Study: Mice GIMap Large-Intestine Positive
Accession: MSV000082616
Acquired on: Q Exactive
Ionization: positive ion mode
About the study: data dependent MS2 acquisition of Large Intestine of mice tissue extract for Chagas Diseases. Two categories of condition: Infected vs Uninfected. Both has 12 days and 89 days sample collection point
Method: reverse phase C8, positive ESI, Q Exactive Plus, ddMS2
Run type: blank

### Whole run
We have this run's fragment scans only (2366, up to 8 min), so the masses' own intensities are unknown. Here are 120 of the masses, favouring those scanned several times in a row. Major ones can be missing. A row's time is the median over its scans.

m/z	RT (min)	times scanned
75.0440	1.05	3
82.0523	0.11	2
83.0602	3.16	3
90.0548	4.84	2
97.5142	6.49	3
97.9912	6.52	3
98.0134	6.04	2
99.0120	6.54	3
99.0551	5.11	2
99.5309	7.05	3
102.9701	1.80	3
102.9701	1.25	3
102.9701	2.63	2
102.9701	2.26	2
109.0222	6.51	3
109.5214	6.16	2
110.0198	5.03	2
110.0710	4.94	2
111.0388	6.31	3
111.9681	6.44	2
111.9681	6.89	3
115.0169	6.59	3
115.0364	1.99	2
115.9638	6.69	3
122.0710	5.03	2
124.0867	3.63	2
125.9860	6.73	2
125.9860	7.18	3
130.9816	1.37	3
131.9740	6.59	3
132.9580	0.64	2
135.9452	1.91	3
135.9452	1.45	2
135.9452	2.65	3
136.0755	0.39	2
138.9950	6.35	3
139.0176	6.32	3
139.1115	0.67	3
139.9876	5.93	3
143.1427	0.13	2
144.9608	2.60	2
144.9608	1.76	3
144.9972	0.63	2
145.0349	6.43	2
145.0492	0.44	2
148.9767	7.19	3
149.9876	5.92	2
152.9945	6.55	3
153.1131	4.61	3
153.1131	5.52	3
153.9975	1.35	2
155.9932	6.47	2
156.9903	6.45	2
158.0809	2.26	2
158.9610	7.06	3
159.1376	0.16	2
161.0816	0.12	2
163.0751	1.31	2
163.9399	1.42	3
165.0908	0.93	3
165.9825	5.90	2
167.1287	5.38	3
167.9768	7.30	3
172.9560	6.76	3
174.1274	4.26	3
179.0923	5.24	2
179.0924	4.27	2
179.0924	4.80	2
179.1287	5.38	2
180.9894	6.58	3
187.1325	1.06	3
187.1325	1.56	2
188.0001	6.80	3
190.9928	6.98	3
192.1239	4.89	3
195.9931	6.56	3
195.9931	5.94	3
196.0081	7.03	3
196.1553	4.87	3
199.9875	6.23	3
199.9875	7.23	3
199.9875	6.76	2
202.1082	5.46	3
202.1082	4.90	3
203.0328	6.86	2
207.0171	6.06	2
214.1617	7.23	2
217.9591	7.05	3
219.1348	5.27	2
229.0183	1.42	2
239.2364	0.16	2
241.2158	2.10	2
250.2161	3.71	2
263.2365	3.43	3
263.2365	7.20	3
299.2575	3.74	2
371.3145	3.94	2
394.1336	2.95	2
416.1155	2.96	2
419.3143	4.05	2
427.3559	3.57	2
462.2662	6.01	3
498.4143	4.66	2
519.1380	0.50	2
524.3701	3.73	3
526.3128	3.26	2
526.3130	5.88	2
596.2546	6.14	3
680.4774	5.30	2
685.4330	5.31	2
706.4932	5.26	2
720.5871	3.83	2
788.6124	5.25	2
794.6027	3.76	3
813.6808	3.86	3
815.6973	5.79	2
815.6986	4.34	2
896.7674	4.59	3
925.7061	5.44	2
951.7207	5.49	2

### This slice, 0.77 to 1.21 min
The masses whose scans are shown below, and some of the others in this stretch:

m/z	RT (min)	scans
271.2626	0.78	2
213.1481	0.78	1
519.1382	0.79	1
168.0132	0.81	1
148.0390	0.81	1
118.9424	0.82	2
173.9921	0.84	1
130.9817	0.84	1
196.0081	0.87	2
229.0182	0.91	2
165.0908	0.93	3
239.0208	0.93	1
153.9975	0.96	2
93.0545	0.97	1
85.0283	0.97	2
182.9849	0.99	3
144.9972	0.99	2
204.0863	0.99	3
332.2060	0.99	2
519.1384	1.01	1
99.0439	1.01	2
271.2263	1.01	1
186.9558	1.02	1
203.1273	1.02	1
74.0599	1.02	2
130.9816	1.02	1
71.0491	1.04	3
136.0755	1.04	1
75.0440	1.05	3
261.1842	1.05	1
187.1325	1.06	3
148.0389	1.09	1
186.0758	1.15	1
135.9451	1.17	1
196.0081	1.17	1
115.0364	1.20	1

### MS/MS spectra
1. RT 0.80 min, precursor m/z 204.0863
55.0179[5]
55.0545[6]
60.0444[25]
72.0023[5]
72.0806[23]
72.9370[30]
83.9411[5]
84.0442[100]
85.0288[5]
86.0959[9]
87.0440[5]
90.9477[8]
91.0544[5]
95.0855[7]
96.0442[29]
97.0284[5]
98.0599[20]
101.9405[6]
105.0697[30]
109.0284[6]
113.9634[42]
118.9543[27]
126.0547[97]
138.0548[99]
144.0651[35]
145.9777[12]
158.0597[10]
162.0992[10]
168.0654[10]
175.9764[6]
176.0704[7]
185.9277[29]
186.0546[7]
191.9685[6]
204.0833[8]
Likely N-acetylglucosamine, CC(=O)NC1C(O)OC(CO)C(O)C1O or a close isomer (C8H15NO6, [M+H-H2O]+). Likely class: Organooxygen compounds.
Structure candidates, most likely first:
- N-acetylglucosamine, CC(=O)NC1C(O)OC(CO)C(O)C1O as [M+H-H2O]+ 27%
- N-Acetyl-glucopyranosylamine, CC(=O)NC1OC(CO)C(O)C(O)C1O as [M+H-H2O]+ 10%
- CC1=NC2C(O1)OC(CO)C(O)C2O as [M+H]+ 4%
- other 59%
Assigned peaks:
- 55.0179 = C3H3O+ (loss of C5H11NO4)
- 55.0545 = C4H7+ (loss of C4H7NO5)
- 60.0444 = C2H6NO+ (loss of C6H8O4)
- 72.0806 = C4H10N+ (loss of C4H4O5)
- 84.0442 = C4H6NO+ (loss of C4H8O4)
- 85.0288 = C4H5O2+ (loss of C4H9NO3)
- 86.0959 = C5H12N+ (loss of C3H2O5)
- 87.0440 = C4H7O2+ (loss of C4H7NO3)
- 91.0544 = C7H7+
- 95.0855 = C7H11+ (loss of CH3NO5)
- 96.0442 = C5H6NO+ (loss of C3H8O4)
- 97.0284 = C5H5O2+ (loss of C3H9NO3)
- 98.0599 = C5H8NO+ (loss of C3H6O4)
- 109.0284 = C6H5O2+
- 126.0547 = C6H8NO2+ (loss of C2H6O3)
- 138.0548 = C7H8NO2+
- 144.0651 = C6H10NO3+ (loss of C2H4O2)
- 168.0654 = C8H10NO3+ (loss of 2 H2O)

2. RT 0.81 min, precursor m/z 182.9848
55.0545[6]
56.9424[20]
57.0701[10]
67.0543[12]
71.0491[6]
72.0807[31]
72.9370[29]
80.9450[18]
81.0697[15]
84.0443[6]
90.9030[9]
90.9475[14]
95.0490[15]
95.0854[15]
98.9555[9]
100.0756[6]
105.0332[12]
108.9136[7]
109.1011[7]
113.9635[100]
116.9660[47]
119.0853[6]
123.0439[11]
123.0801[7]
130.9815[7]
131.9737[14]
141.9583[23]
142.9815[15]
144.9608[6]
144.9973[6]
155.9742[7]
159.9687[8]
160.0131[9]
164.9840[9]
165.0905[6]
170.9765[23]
Reads as inorganic or metal-containing ion. This scan alone may not settle the call.

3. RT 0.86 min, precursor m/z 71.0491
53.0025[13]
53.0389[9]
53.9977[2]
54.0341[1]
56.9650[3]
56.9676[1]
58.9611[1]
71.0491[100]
Likely formula C4H6O ([M+H]+, ion C4H7O+).

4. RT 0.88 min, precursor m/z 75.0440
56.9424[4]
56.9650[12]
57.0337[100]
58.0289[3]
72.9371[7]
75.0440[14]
Likely formula C3H6O2 ([M+H]+, ion C3H7O2+).
Structure candidates, most likely first:
- propionate, CCC(=O)O as [M+H]+ 21%
- Reuterin, O=CCCO as [M+H]+ 13%
- Hydroxyacetone, CC(=O)CO as [M+H]+ 11%
- Glycerol, OCC(O)CO as [M+H-H2O]+ 5%
- other 50%
Assigned peaks:
- 57.0337 = C3H5O+ (loss of H2O)
- 75.0440 = C3H7O2+ precursor

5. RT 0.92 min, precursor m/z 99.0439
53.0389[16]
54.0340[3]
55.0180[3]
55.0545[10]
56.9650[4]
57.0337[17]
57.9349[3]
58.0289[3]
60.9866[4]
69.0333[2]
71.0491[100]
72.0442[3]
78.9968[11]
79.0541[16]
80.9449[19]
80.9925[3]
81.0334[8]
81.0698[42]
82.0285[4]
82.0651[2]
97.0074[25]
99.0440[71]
Composition C5H7O2+; not identified further.
Assigned peaks:
- 53.0389 = C4H5+ (loss of CH2O2)
- 55.0545 = C4H7+ (loss of CO2)
- 57.0337 = C3H5O+ (loss of C2H2O)
- 71.0491 = C4H7O+ (loss of CO)
- 81.0334 = C5H5O+ (loss of H2O)
- 99.0440 = C5H7O2+ precursor

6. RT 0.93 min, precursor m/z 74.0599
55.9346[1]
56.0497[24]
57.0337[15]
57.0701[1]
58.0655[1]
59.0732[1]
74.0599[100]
Tentatively Aminoacetone, CC(=O)CN (C3H7NO, [M+H]+).
Structure candidates for C3H7NO [M+H]+, most likely first:
- Aminoacetone, CC(=O)CN 51%
- other 49%
Assigned peaks:
- 56.0497 = C3H6N+ (loss of H2O)
- 57.0337 = C3H5O+ (loss of NH3)
- 74.0599 = C3H8NO+ precursor

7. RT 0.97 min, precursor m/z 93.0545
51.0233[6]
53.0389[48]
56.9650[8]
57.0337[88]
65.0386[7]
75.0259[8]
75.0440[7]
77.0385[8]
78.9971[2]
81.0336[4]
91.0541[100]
Composition C3H9O3+; not identified further.

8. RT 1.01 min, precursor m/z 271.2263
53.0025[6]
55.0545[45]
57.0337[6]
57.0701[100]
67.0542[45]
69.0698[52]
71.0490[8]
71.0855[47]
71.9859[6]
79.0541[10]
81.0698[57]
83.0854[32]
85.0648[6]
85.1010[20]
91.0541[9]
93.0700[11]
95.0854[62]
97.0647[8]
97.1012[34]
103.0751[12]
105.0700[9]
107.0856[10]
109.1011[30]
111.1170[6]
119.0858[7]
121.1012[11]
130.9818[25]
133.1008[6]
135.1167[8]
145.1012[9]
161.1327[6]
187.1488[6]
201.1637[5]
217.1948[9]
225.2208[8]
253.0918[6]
Composition C16H31O3+; not identified further.
Assigned peaks:
- 53.0025 = C3HO+
- 55.0545 = C4H7+
- 57.0337 = C3H5O+
- 57.0701 = C4H9+
- 67.0542 = C5H7+
- 69.0698 = C5H9+
- 71.0490 = C4H7O+
- 71.0855 = C5H11+
- 79.0541 = C6H7+
- 81.0698 = C6H9+ (loss of C10H22O3)
- 83.0854 = C6H11+ (loss of C10H20O3)
- 85.0648 = C5H9O+ (loss of C11H22O2)
- 85.1010 = C6H13+ (loss of C10H18O3)
- 91.0541 = C7H7+
- 93.0700 = C7H9+
- 95.0854 = C7H11+ (loss of C9H20O3)
- 97.0647 = C6H9O+ (loss of C10H22O2)
- 97.1012 = C7H13+ (loss of C9H18O3)
- 103.0751 = C5H11O2+ (loss of C11H20O)
- 105.0700 = C8H9+
- 107.0856 = C8H11+
- 109.1011 = C8H13+ (loss of C8H18O3)
- 111.1170 = C8H15+ (loss of C8H16O3)
- 119.0858 = C9H11+
- 121.1012 = C9H13+
- 133.1008 = C10H13+
- 135.1167 = C10H15+
- 145.1012 = C11H13+
- 201.1637 = C15H21+
- 217.1948 = C16H25+ (loss of 3 H2O)
- 225.2208 = C15H29O+ (loss of CH2O2)

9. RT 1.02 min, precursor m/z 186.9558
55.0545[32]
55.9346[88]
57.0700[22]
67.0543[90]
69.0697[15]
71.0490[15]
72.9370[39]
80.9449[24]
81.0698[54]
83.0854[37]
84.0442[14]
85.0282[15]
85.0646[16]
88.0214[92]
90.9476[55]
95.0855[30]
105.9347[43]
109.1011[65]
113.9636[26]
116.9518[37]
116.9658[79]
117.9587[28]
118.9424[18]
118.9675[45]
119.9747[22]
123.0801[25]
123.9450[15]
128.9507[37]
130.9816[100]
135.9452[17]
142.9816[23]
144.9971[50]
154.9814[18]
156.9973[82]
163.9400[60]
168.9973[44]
Reads as inorganic or metal-containing ion. This scan alone may not settle the call.

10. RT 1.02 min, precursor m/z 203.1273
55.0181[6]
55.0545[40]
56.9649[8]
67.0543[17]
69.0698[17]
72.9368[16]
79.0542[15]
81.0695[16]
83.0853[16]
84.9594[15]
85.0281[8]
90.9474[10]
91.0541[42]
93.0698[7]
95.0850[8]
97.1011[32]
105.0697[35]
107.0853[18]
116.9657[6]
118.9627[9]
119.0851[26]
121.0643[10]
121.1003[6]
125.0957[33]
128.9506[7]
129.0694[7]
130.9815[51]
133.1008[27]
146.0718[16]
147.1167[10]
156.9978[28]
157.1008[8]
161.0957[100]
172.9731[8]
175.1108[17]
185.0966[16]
Ion formula probably C10H19O4+.
Assigned peaks:
- 55.0181 = C3H3O+ (loss of C7H16O3)
- 55.0545 = C4H7+ (loss of C6H12O4)
- 67.0543 = C5H7+ (loss of C5H12O4)
- 69.0698 = C5H9+ (loss of C5H10O4)
- 79.0542 = C6H7+
- 81.0695 = C6H9+ (loss of C4H10O4)
- 83.0853 = C6H11+ (loss of C4H8O4)
- 85.0281 = C4H5O2+ (loss of C6H14O2)
- 91.0541 = C7H7+
- 93.0698 = C7H9+
- 95.0850 = C7H11+ (loss of C3H8O4)
- 97.1011 = C7H13+ (loss of C3H6O4)
- 105.0697 = C8H9+
- 107.0853 = C8H11+
- 119.0851 = C9H11+
- 121.0643 = C8H9O+
- 121.1003 = C9H13+
- 125.0957 = C8H13O+ (loss of C2H6O3)

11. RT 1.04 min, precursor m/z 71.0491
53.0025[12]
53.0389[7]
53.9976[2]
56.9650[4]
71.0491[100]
Likely formula C4H6O ([M+H]+, ion C4H7O+).

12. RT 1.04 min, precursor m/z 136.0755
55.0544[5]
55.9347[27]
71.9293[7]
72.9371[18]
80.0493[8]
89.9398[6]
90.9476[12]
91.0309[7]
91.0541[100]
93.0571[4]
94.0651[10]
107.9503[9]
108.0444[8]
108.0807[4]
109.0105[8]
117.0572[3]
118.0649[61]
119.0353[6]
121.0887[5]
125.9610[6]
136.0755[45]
Composition C8H10NO+; not identified further.
Assigned peaks:
- 55.0544 = C4H7+ (loss of C4H3NO)
- 80.0493 = C5H6N+ (loss of C3H4O)
- 91.0541 = C7H7+ (loss of CH3NO)
- 94.0651 = C6H8N+ (loss of C2H2O)
- 108.0444 = C6H6NO+ (loss of C2H4)
- 118.0649 = C8H8N+ (loss of H2O)
- 136.0755 = C8H10NO+ precursor

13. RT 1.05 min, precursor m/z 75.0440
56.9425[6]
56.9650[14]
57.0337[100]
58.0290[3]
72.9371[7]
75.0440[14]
Likely formula C3H6O2 ([M+H]+, ion C3H7O2+).
Assigned peaks:
- 57.0337 = C3H5O+ (loss of H2O)
- 75.0440 = C3H7O2+ precursor

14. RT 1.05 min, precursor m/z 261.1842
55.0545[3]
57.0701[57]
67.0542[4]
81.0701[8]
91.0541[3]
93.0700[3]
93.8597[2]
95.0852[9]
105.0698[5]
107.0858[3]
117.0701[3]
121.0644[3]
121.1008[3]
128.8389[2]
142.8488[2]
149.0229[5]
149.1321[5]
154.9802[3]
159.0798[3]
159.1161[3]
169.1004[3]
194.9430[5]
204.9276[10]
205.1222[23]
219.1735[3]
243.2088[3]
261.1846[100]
Composition C17H25O2+; not identified further.
Assigned peaks:
- 55.0545 = C4H7+
- 57.0701 = C4H9+
- 67.0542 = C5H7+ (loss of C12H18O2)
- 81.0701 = C6H9+ (loss of C11H16O2)
- 91.0541 = C7H7+ (loss of C10H18O2)
- 93.0700 = C7H9+ (loss of C10H16O2)
- 95.0852 = C7H11+ (loss of C10H14O2)
- 105.0698 = C8H9+ (loss of C9H16O2)
- 107.0858 = C8H11+ (loss of C9H14O2)
- 117.0701 = C9H9+ (loss of C8H16O2)
- 121.0644 = C8H9O+ (loss of C9H16O)
- 121.1008 = C9H13+ (loss of C8H12O2)
- 149.1321 = C11H17+ (loss of C6H8O2)
- 159.0798 = C11H11O+ (loss of C6H14O)
- 159.1161 = C12H15+ (loss of C5H10O2)
- 205.1222 = C13H17O2+ (loss of C4H8)
- 219.1735 = C15H23O+ (loss of C2H2O)
- 261.1846 = C17H25O2+ precursor

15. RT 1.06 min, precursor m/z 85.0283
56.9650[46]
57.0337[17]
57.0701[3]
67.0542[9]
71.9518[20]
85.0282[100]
Likely formula C4H4O2 ([M+H]+, ion C4H5O2+).

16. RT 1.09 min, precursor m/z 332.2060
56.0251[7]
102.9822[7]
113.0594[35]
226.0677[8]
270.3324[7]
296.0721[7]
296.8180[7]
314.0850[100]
Ion formula probably C16H30NO6+. This scan alone may not settle the call.

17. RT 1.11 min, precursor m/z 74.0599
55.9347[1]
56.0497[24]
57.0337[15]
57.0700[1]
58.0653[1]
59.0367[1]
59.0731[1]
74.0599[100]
Tentatively Aminoacetone, CC(=O)CN (C3H7NO, [M+H]+).
Structure candidates for C3H7NO [M+H]+, most likely first:
- Aminoacetone, CC(=O)CN 51%
- other 49%
Assigned peaks:
- 56.0497 = C3H6N+ (loss of H2O)
- 57.0337 = C3H5O+ (loss of NH3)
- 74.0599 = C3H8NO+ precursor

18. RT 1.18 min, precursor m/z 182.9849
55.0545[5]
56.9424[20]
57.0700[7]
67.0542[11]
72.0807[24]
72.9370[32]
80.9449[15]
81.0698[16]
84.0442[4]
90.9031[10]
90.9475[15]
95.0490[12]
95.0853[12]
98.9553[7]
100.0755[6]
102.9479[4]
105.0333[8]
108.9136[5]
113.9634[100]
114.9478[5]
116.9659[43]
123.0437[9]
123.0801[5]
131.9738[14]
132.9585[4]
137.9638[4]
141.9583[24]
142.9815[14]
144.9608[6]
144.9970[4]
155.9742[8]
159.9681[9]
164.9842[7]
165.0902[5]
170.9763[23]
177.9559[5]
Reads as inorganic or metal-containing ion.

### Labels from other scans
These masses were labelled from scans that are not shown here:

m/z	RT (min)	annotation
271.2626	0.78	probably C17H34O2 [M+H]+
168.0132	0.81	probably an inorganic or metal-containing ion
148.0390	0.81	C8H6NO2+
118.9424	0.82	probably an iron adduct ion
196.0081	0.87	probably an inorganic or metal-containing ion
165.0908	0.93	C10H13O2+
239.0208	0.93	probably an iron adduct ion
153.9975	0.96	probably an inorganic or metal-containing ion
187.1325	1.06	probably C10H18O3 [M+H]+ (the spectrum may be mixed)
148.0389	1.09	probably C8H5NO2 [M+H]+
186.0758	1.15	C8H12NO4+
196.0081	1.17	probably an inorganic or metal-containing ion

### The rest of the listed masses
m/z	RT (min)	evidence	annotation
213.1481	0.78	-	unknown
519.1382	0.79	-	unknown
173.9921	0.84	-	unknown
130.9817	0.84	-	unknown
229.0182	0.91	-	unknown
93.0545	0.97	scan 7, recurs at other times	probably C3H9O3+ (perhaps background, or a peak's tail)
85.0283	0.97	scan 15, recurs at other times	probably C4H4O2 [M+H]+ (perhaps background, or a peak's tail)
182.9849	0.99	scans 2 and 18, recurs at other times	probably an inorganic or metal-containing ion (perhaps background, or a peak's tail)
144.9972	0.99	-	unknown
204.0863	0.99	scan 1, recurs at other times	likely N-acetylglucosamine or an isomer, C8H15NO6 [M+H-H2O]+ (perhaps background, or a peak's tail)
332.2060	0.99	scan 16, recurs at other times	tentatively C16H30NO6+ (perhaps background, or a peak's tail)
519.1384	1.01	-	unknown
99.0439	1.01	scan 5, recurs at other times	C5H7O2+ (perhaps background, or a peak's tail)
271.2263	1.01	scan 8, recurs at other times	C16H31O3+ (perhaps background, or a peak's tail)
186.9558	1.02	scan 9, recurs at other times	probably an inorganic or metal-containing ion (perhaps background, or a peak's tail)
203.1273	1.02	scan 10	tentatively C10H19O4+
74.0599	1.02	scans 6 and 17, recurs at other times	tentatively Aminoacetone, C3H7NO [M+H]+ (perhaps background, or a peak's tail)
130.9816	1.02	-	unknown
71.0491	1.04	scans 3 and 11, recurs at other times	probably C4H6O [M+H]+ (perhaps background, or a peak's tail)
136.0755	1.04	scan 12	C8H10NO+
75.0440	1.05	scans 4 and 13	probably C3H6O2 [M+H]+
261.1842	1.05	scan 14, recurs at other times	C17H25O2+ (perhaps background, or a peak's tail)
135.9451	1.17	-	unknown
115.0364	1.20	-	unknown